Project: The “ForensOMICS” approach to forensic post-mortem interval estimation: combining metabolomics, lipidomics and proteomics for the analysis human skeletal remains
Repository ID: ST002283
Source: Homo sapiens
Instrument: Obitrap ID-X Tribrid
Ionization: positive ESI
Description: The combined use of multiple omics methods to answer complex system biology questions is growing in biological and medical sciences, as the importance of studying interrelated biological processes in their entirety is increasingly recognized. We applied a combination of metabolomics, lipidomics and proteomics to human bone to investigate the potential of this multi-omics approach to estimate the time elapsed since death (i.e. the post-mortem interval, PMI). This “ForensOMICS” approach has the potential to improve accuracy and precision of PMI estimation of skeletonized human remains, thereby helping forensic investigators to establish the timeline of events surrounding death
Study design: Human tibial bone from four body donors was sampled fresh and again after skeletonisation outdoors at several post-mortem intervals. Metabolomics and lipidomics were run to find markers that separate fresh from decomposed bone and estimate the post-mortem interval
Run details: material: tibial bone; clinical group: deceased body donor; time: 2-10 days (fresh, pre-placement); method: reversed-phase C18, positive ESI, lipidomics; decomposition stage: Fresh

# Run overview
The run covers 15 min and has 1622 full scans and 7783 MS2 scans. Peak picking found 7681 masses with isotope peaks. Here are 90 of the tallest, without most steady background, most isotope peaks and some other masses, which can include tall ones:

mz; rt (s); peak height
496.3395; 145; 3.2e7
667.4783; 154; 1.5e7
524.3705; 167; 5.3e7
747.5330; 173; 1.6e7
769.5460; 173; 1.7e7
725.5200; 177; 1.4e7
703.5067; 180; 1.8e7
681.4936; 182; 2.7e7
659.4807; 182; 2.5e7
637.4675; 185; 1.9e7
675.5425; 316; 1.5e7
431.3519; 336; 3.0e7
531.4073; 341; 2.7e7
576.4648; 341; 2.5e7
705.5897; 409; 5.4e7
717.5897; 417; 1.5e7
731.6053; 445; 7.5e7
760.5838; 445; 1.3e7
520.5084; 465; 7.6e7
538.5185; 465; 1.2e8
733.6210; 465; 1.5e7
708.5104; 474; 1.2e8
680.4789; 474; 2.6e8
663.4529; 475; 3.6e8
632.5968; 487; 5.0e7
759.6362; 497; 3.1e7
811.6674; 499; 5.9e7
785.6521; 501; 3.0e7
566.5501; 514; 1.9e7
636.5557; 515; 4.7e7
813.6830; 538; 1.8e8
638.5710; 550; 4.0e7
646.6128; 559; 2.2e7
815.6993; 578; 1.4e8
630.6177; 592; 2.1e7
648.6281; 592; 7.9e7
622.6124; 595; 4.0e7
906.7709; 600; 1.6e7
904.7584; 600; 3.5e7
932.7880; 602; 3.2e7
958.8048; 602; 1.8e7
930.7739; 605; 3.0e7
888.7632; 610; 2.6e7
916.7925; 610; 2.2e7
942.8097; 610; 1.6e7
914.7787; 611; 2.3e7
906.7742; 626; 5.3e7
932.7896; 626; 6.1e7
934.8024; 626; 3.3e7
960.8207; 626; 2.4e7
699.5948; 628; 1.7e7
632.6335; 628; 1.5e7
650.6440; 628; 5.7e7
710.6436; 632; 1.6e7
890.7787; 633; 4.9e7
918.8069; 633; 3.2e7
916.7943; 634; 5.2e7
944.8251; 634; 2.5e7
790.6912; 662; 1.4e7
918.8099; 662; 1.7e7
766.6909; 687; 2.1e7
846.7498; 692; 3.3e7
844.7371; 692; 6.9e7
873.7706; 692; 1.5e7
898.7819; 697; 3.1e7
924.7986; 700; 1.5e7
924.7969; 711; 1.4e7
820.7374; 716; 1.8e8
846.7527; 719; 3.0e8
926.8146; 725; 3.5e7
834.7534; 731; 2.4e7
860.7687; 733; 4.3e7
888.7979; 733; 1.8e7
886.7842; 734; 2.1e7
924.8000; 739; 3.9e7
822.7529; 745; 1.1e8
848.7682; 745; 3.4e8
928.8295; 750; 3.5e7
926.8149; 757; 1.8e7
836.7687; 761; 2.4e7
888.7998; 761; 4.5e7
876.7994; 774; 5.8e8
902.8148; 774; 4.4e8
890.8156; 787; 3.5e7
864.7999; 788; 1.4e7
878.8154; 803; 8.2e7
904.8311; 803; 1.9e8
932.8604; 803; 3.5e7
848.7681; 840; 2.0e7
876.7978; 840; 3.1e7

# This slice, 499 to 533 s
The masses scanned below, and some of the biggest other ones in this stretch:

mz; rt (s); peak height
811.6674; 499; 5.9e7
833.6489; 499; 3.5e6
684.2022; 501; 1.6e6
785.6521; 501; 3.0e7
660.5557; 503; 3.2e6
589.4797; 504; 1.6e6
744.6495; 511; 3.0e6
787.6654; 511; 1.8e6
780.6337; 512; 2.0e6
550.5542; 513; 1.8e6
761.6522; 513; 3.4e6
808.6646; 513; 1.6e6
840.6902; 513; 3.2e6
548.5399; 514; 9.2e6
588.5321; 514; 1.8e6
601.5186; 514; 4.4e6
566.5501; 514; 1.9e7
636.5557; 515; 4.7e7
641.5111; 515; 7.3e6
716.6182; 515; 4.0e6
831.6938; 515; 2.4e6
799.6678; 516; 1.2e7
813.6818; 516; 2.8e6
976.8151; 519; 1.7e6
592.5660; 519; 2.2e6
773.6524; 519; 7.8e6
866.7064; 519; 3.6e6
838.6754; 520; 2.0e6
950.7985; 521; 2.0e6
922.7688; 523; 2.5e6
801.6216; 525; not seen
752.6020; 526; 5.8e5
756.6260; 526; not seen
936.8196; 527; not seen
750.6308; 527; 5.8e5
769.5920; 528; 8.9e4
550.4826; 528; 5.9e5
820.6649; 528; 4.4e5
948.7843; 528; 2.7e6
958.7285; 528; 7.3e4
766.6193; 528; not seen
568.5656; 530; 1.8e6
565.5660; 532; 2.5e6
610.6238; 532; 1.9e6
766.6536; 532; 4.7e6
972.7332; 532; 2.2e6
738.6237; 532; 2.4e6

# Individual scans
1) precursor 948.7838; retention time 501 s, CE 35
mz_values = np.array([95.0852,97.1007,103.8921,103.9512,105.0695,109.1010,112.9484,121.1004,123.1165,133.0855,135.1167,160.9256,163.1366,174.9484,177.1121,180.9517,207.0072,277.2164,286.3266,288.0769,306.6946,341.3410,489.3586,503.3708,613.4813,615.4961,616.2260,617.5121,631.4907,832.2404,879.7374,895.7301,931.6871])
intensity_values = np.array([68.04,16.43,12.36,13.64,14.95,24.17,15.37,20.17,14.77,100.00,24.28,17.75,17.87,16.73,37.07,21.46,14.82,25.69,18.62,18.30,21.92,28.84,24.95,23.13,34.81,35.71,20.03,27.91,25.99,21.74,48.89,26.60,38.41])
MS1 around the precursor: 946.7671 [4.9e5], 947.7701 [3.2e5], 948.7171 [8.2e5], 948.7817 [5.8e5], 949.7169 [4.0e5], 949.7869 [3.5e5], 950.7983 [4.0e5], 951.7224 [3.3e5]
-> Tentative composition C57H106NO9+. Confidence 0.67. The spectrum may be mixed.
Peaks:
  631.4907 = C39H67O6+
  617.5121 = C39H69O5+
  615.4961 = C39H67O5+
  503.3708 = C31H51O5+
  489.3586 = C33H47NO2+•
  341.3410 = C22H45O2+
  277.2164 = C18H29O2+
  135.1167 = C10H15+
  123.1165 = C9H15+
  121.1004 = C9H13+
  109.1010 = C8H13+
  105.0695 = C8H9+
  97.1007 = C7H13+
  95.0852 = C7H11+
Possible structures (probability):
  CCCCCCCCCCC1CC1CCCCC=CCCC(O)C(=O)NC(COC1OC(CO)C(O)C(O)C1OCC=C(C)C)C(O)CCCCCCCC1CC1CCCCCCCCCC as [M+H]+ 40%
  O=C(CCCCCCCC=CCCCCCCCCO)OCCCCCCCCC=CCCCCCCCC(=O)OCC(CO)OC(=O)CCCCCCCC=CCC=CCCCCCO as [M+NH4]+ 3%
  none of these 57%

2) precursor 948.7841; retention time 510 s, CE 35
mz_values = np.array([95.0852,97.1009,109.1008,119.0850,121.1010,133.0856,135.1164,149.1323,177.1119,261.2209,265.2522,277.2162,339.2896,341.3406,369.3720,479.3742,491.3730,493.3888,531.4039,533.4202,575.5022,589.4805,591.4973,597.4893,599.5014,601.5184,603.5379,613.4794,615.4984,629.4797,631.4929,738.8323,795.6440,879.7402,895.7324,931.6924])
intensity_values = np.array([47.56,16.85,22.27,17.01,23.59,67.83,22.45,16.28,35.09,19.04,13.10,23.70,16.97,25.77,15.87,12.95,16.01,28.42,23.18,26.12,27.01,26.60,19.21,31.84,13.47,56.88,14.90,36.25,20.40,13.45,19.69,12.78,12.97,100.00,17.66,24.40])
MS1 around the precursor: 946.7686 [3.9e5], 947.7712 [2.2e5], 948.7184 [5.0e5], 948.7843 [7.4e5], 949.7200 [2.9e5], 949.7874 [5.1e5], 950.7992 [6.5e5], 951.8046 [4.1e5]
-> Tentative composition C57H106NO9+. Confidence 0.69.
Peaks:
  895.7324 = C57H99O7+ (2 H2O + NH3 lost)
  631.4929 = C39H67O6+
  615.4984 = C39H67O5+
  601.5184 = C39H69O4+
  599.5014 = C39H67O4+
  591.4973 = C37H67O5+
  589.4805 = C37H65O5+
  575.5022 = C37H67O4+
  533.4202 = C33H57O5+
  531.4039 = C33H55O5+
  493.3888 = C30H53O5+
  491.3730 = C30H51O5+
  479.3742 = C32H49NO2+•
  369.3720 = C24H49O2+
  341.3406 = C22H45O2+
  339.2896 = C21H39O3+
  277.2162 = C18H29O2+
  265.2522 = C18H33O+
  261.2209 = C18H29O+
  149.1323 = C11H17+
  135.1164 = C10H15+
  121.1010 = C9H13+
  119.0850 = C9H11+
  109.1008 = C8H13+
  97.1009 = C7H13+
  95.0852 = C7H11+

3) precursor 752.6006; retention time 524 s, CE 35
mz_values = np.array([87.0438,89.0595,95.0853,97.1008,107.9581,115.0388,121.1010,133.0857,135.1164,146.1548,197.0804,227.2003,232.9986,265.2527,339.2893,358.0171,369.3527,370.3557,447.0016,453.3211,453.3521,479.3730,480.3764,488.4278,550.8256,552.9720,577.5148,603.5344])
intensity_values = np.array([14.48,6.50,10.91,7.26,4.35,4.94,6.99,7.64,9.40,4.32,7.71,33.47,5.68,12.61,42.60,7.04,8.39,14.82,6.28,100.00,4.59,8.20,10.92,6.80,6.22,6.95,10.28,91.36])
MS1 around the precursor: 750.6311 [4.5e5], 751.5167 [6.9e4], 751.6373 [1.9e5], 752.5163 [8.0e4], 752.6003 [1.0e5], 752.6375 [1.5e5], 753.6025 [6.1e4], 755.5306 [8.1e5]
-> Tentative composition C44H82NO8+. The spectrum may be mixed.
Peaks:
  603.5344 = C39H71O4+
  488.4278 = C28H58NO5+
  479.3730 = C29H51O5+
  453.3211 = C26H45O6+
  339.2893 = C21H39O3+
  265.2527 = C18H33O+
  227.2003 = C14H27O2+
  197.0804 = C10H13O4+
  135.1164 = C10H15+
  121.1010 = C9H13+
  115.0388 = C5H7O3+
  97.1008 = C7H13+
  95.0853 = C7H11+
  87.0438 = C4H7O2+

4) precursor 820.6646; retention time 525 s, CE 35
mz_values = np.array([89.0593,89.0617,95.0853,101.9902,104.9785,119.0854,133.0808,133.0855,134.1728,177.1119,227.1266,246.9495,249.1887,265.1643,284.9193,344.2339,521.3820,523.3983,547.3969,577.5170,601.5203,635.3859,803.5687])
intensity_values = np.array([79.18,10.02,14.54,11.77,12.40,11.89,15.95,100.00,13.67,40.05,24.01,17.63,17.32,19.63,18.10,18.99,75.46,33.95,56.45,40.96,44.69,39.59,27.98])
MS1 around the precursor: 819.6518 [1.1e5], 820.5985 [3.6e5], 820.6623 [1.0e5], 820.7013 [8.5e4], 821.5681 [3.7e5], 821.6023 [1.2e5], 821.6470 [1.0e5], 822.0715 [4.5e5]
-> Tentative composition C49H90NO8+. The spectrum may be mixed.
Peaks:
  577.5170 = C37H69O4+
  547.3969 = C33H55O6+
  523.3983 = C31H55O6+
  521.3820 = C31H53O6+
  344.2339 = C22H32O3+•
  265.1643 = C12H25O6+
  227.1266 = C12H19O4+
  119.0854 = C9H11+
  95.0853 = C7H11+

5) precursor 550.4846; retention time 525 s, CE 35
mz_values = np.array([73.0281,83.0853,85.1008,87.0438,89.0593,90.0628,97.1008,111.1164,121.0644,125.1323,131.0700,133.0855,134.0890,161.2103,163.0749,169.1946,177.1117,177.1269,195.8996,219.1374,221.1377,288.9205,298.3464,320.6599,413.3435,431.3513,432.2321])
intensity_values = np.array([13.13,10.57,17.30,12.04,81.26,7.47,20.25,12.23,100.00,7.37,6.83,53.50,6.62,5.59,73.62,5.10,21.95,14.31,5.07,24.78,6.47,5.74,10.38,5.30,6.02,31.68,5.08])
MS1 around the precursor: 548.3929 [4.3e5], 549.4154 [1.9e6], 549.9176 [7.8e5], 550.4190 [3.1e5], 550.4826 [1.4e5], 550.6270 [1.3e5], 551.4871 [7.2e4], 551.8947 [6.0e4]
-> Ion C34H64NO4+, likely [M+NH4]+ of C34H60O4; structure open. Confidence 0.76. The spectrum may be mixed.
Peaks:
  298.3464 = C20H44N+
  219.1374 = C14H19O2+
  177.1269 = C12H17O+
  169.1946 = C12H25+
  163.0749 = C10H11O2+
  131.0700 = C6H11O3+
  125.1323 = C9H17+
  121.0644 = C8H9O+
  111.1164 = C8H15+
  97.1008 = C7H13+
  87.0438 = C4H7O2+
  85.1008 = C6H13+
  83.0853 = C6H11+
  73.0281 = C3H5O2+

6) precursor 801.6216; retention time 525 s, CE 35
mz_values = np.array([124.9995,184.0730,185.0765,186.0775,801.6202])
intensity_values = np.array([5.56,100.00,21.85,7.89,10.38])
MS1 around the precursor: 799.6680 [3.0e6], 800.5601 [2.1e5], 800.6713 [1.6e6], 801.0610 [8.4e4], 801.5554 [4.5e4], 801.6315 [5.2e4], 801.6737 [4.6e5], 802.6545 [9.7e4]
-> Tentatively CCCCCC=CCC=CCCCCCCCC(=O)OC(COC(=O)CCCCCCCCCCCCCCCCCCC)COP(=O)(O)OCCN(C)C or a related isomer (C45H86NO8P, [M+H]+). Confidence 0.52. Class: Glycerophospholipids. The selected precursor is its M+1 isotope peak.

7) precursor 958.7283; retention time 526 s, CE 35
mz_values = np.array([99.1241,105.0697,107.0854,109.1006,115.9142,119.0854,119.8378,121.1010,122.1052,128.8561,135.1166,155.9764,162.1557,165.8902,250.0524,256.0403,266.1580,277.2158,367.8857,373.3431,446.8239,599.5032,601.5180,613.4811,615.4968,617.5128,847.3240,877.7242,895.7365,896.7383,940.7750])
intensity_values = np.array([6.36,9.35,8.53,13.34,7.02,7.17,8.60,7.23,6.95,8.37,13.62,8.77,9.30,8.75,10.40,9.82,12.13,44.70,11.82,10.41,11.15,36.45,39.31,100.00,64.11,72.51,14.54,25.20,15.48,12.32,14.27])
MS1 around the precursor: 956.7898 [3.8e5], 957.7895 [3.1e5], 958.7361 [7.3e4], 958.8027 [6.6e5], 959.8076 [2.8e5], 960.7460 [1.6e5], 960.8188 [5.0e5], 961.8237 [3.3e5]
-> Fragments with one fitting formula: 135.1166 C10H15+, 121.1010 C9H13+, 119.0854 C9H11+, 109.1006 C8H13+, 107.0854 C8H11+, 105.0697 C8H9+. The spectrum may be mixed.

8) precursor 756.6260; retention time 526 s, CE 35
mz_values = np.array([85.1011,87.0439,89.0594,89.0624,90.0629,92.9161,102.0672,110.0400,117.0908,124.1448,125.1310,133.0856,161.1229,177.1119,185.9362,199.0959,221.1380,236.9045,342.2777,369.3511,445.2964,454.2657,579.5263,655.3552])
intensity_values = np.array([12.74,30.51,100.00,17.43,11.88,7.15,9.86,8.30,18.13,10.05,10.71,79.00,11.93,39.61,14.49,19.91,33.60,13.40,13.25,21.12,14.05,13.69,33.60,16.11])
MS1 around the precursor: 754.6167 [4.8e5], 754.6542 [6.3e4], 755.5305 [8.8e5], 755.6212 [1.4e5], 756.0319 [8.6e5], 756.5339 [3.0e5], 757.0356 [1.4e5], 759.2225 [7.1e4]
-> Fragments with one fitting formula: 117.0908 C6H13O2+, 89.0594 C4H9O2+, 87.0439 C4H7O2+, 85.1011 C6H13+. Commonly read as 89.0594 (polyethylene glycol unit), though other structures fit.

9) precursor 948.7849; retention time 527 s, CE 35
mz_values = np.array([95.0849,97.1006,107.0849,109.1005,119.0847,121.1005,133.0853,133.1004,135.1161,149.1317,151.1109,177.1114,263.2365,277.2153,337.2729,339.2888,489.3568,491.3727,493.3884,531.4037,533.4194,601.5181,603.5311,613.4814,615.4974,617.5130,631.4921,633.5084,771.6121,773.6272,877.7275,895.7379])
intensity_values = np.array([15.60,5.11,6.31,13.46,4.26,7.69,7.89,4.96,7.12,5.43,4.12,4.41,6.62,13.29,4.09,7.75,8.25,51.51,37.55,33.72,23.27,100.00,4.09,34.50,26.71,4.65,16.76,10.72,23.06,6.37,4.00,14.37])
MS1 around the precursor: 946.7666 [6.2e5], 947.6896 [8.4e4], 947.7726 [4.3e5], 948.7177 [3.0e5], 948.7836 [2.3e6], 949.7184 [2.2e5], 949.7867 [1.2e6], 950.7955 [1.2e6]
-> Level 3: C57H102O9 | [M+NH4]+ | TG 54:4;O3 or isomer. Compound class: triacylglycerol.
Peaks:
  895.7379 = C57H99O7+ (2 H2O + NH3 lost)
  773.6272 = C48H85O7+
  631.4921 = C39H67O6+
  617.5130 = C39H69O5+
  615.4974 = C39H67O5+
  603.5311 = C39H71O4+
  601.5181 = C39H69O4+
  533.4194 = C33H57O5+
  531.4037 = C33H55O5+
  493.3884 = C30H53O5+
  491.3727 = C30H51O5+
  489.3568 = C30H49O5+
  339.2888 = C21H39O3+
  337.2729 = C21H37O3+
  277.2153 = C18H29O2+
  149.1317 = C11H17+
  109.1005 = C8H13+

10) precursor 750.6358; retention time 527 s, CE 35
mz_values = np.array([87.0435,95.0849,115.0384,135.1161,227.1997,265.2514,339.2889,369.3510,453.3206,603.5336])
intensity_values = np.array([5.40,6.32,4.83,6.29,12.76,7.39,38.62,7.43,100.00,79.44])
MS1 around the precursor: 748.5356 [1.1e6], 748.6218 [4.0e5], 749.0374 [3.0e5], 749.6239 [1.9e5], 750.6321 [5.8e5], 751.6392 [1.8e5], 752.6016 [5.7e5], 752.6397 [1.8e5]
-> Candidate ion formulas, none certain: C42H89NO7P+ 0.50; C49H84NO4+ 0.26. If right, neutral C42H88NO7P, [M+H]+. If C42H89NO7P+: assigned ions: 603.5336 C39H71O4+, 369.3510 C27H45+, 339.2889 C21H39O3+, 265.2514 C18H33O+, 227.1997 C14H27O2+, 135.1161 C10H15+, 115.0384 C5H7O3+, 95.0849 C7H11+, 87.0435 C4H7O2+.

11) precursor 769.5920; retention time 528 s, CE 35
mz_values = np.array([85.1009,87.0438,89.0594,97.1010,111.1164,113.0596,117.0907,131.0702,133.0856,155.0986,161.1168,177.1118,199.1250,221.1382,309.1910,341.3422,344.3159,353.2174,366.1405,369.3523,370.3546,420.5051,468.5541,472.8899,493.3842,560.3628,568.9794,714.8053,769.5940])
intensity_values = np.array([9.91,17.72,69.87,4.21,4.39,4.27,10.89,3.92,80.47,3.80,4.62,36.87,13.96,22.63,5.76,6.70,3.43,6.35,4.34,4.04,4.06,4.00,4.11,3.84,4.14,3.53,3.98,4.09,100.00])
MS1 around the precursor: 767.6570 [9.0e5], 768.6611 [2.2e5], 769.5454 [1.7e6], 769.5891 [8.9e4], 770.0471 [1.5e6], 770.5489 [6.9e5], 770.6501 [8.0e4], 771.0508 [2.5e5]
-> Tentative composition C46H82NaO7+. The spectrum may be mixed.
Peaks:
  769.5940 = C46H82NaO7+ precursor
  493.3842 = C28H54NaO5+
  309.1910 = C14H29O7+
  161.1168 = C8H17O3+
  131.0702 = C6H11O3+
  117.0907 = C6H13O2+
  113.0596 = C6H9O2+
  111.1164 = C8H15+
  97.1010 = C7H13+
  87.0438 = C4H7O2+
  85.1009 = C6H13+

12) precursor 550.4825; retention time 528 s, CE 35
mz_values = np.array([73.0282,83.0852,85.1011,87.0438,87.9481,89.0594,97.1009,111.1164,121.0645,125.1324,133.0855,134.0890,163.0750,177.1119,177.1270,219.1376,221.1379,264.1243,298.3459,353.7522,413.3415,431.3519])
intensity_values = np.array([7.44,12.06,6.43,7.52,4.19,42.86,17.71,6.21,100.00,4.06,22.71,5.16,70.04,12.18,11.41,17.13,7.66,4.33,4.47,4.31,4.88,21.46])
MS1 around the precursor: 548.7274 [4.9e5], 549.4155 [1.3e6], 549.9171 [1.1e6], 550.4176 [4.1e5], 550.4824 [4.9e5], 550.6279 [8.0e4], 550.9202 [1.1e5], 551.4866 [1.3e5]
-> Ion C34H64NO4+, likely [M+NH4]+ of C34H60O4; structure open. Confidence 0.76. The spectrum may be mixed.
Peaks:
  298.3459 = C20H44N+
  219.1376 = C14H19O2+
  177.1270 = C12H17O+
  163.0750 = C10H11O2+
  125.1324 = C9H17+
  121.0645 = C8H9O+
  111.1164 = C8H15+
  97.1009 = C7H13+
  87.0438 = C4H7O2+
  85.1011 = C6H13+
  83.0852 = C6H11+
  73.0282 = C3H5O2+

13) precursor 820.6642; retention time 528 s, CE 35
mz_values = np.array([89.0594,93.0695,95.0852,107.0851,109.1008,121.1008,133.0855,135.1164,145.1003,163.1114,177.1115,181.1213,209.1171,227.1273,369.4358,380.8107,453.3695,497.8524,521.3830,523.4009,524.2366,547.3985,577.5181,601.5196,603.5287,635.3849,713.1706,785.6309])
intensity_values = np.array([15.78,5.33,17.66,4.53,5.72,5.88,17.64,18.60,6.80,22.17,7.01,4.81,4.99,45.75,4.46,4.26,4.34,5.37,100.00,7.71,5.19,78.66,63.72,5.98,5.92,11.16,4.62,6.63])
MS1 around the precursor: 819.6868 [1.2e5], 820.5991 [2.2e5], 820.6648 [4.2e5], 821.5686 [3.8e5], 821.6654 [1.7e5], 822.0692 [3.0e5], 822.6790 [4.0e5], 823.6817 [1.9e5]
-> Tentative composition C49H90NO8+.
Peaks:
  601.5196 = C39H69O4+
  577.5181 = C37H69O4+
  547.3985 = C33H55O6+
  521.3830 = C31H53O6+
  227.1273 = C12H19O4+
  209.1171 = C12H17O3+
  181.1213 = C11H17O2+
  163.1114 = C11H15O+
  145.1003 = C11H13+
  135.1164 = C10H15+
  121.1008 = C9H13+
  109.1008 = C8H13+
  107.0851 = C8H11+
  95.0852 = C7H11+
  93.0695 = C7H9+

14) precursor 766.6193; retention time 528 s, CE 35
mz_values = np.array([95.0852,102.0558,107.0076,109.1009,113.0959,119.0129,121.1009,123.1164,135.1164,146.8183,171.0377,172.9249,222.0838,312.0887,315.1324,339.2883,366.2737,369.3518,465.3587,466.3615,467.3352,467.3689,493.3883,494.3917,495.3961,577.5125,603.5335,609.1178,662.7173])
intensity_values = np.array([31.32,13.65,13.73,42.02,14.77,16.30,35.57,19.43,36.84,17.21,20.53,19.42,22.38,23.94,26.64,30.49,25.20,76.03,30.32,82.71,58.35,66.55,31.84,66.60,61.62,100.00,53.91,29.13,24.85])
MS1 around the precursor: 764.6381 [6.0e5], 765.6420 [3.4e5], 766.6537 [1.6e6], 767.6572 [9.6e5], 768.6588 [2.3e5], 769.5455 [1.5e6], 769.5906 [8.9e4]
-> Tentative composition C45H84NO8+. A better scan would help confirm this.

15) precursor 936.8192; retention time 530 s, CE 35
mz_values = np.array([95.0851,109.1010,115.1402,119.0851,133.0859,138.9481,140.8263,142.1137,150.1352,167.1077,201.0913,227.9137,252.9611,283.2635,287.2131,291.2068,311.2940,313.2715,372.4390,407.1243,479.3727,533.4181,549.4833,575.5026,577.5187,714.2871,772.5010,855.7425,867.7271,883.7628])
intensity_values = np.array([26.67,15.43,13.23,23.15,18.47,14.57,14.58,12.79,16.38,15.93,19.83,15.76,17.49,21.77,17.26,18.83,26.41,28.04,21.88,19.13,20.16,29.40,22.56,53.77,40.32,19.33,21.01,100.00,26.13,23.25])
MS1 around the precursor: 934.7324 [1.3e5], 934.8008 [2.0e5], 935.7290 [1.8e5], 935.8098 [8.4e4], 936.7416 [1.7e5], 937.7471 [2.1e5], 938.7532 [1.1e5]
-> Tentative composition C57H110NO8+. A better scan would help confirm this.

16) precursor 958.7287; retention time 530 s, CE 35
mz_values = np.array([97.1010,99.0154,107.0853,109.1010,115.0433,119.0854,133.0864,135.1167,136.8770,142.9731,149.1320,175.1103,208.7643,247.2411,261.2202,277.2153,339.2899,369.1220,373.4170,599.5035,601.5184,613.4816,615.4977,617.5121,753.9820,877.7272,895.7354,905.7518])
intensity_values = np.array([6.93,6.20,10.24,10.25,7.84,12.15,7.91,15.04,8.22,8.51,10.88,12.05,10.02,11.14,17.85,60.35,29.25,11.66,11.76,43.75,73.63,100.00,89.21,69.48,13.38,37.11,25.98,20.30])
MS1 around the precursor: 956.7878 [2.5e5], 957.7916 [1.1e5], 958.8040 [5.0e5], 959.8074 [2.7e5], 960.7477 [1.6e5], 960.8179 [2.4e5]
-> Fragments with one fitting formula: 149.1320 C11H17+, 135.1167 C10H15+, 119.0854 C9H11+, 109.1010 C8H13+, 107.0853 C8H11+, 97.1010 C7H13+.

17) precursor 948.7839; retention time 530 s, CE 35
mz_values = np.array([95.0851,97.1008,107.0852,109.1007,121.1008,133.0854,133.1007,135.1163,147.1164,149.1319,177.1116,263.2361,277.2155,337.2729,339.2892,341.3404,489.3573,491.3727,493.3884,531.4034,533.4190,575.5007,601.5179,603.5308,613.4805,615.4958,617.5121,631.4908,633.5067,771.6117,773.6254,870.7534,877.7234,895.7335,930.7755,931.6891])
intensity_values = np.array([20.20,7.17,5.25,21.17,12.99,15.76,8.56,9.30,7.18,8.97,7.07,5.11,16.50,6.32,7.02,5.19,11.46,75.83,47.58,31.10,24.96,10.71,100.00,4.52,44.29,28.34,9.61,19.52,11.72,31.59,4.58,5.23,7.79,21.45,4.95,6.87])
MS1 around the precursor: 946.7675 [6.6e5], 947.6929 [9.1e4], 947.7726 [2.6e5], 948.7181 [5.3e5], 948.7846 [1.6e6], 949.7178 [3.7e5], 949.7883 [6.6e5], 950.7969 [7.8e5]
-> Tentative composition C57H106NO9+.
Peaks:
  930.7755 = C57H104NO8+ (H2O lost)
  895.7335 = C57H99O7+ (2 H2O + NH3 lost)
  877.7234 = C57H97O6+
  870.7534 = C55H100NO6+ (C2H6O3 lost)
  773.6254 = C48H85O7+
  633.5067 = C39H69O6+
  631.4908 = C39H67O6+
  617.5121 = C39H69O5+
  615.4958 = C39H67O5+
  603.5308 = C39H71O4+
  601.5179 = C39H69O4+
  575.5007 = C37H67O4+
  533.4190 = C33H57O5+
  531.4034 = C33H55O5+
  493.3884 = C30H53O5+
  491.3727 = C30H51O5+
  489.3573 = C30H49O5+
  341.3404 = C22H45O2+
  339.2892 = C21H39O3+
  337.2729 = C21H37O3+
  277.2155 = C18H29O2+
  263.2361 = C18H31O+
  149.1319 = C11H17+
  147.1164 = C11H15+
  135.1163 = C10H15+
  121.1008 = C9H13+
  109.1007 = C8H13+
  107.0852 = C8H11+
  97.1008 = C7H13+
  95.0851 = C7H11+

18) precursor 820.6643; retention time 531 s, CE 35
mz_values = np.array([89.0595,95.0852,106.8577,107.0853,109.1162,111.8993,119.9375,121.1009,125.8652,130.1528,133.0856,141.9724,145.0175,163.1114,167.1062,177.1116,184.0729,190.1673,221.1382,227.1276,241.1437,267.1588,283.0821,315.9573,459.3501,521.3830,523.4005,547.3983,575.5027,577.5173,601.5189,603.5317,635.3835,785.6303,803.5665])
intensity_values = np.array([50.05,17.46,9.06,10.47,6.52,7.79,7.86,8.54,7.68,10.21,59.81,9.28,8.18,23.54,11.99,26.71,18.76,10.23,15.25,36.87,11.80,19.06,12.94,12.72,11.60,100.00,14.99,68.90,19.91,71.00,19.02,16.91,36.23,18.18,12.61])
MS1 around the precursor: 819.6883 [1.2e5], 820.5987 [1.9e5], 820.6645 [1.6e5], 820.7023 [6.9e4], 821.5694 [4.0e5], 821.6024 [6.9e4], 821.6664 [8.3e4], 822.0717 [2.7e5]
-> Tentative composition C49H90NO8+. The spectrum may be mixed.
Peaks:
  603.5317 = C39H71O4+
  601.5189 = C39H69O4+
  577.5173 = C37H69O4+
  575.5027 = C37H67O4+
  547.3983 = C33H55O6+
  521.3830 = C31H53O6+
  267.1588 = C15H23O4+
  241.1437 = C13H21O4+
  227.1276 = C12H19O4+
  167.1062 = C10H15O2+
  163.1114 = C11H15O+
  121.1009 = C9H13+
  107.0853 = C8H11+
  95.0852 = C7H11+

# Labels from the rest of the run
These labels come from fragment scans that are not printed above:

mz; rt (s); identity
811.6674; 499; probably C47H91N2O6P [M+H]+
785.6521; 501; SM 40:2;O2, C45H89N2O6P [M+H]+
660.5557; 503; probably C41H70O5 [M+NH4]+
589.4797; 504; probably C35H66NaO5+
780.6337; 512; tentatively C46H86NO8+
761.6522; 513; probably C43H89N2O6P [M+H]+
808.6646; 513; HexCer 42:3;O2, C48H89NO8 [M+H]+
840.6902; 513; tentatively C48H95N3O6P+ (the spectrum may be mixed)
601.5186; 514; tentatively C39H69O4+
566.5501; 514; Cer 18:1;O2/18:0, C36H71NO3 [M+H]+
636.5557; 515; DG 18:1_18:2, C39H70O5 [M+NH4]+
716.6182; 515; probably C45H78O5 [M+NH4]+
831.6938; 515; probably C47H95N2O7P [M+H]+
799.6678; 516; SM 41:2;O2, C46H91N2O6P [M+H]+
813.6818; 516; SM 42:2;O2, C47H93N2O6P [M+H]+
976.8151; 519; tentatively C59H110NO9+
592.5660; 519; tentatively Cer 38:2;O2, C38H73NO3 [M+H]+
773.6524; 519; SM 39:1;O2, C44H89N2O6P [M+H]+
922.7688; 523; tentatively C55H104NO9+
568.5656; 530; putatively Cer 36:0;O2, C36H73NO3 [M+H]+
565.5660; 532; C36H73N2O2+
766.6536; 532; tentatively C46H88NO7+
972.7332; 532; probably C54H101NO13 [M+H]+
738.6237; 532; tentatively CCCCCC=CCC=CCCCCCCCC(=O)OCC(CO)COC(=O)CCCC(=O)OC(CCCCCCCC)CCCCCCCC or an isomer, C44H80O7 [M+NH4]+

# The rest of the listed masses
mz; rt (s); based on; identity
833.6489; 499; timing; probably [M+Na]+ of the molecule that gives 811.6674 (C47H91N2O6P)
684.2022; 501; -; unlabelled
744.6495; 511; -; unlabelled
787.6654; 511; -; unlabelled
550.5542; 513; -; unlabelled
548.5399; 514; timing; probably [M+H-H2O]+ of the molecule that gives 566.5501 (Cer 18:1;O2/18:0)
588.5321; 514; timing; probably [M+Na]+ of the molecule that gives 566.5501 (Cer 18:1;O2/18:0)
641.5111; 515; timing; probably [M+Na]+ of the molecule that gives 636.5557 (DG 18:1_18:2)
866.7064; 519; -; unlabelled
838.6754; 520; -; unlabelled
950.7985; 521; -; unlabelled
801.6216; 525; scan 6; perhaps an isotope peak of C45H87NO8P+ (not in the survey scan, so doubtful)
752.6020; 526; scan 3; tentatively C44H82NO8+ (the spectrum may be mixed)
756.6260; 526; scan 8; unlabelled
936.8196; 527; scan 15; tentatively C57H110NO8+ (not in the survey scan, so doubtful)
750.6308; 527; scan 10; unlabelled
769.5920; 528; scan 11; tentatively C46H82NaO7+ (the spectrum may be mixed)
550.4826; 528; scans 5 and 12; probably C34H60O4 [M+NH4]+ (the spectrum may be mixed)
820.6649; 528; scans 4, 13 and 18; tentatively C49H90NO8+ (the spectrum may be mixed)
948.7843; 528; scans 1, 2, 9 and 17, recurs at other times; tentatively TG 54:4;O3 or an isomer, C57H102O9 [M+NH4]+ (perhaps background, or a peak's tail)
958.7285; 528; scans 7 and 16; unlabelled
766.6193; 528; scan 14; tentatively C45H84NO8+ (not in the survey scan, so doubtful)
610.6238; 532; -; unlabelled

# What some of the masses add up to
- At 499 s, 2 masses probably come from one molecule, C47H91N2O6P: 811.6674 [M+H]+ and 833.6489 [M+Na]+.
- At 514 s, 3 masses probably come from one molecule, Cer 18:1;O2/18:0 (C36H71NO3): 566.5501 [M+H]+, 588.5321 [M+Na]+ and 548.5399 [M+H-H2O]+.
- At 515 s, 2 masses probably come from one molecule, DG 18:1_18:2 (C39H70O5): 636.5557 [M+NH4]+ and 641.5111 [M+Na]+.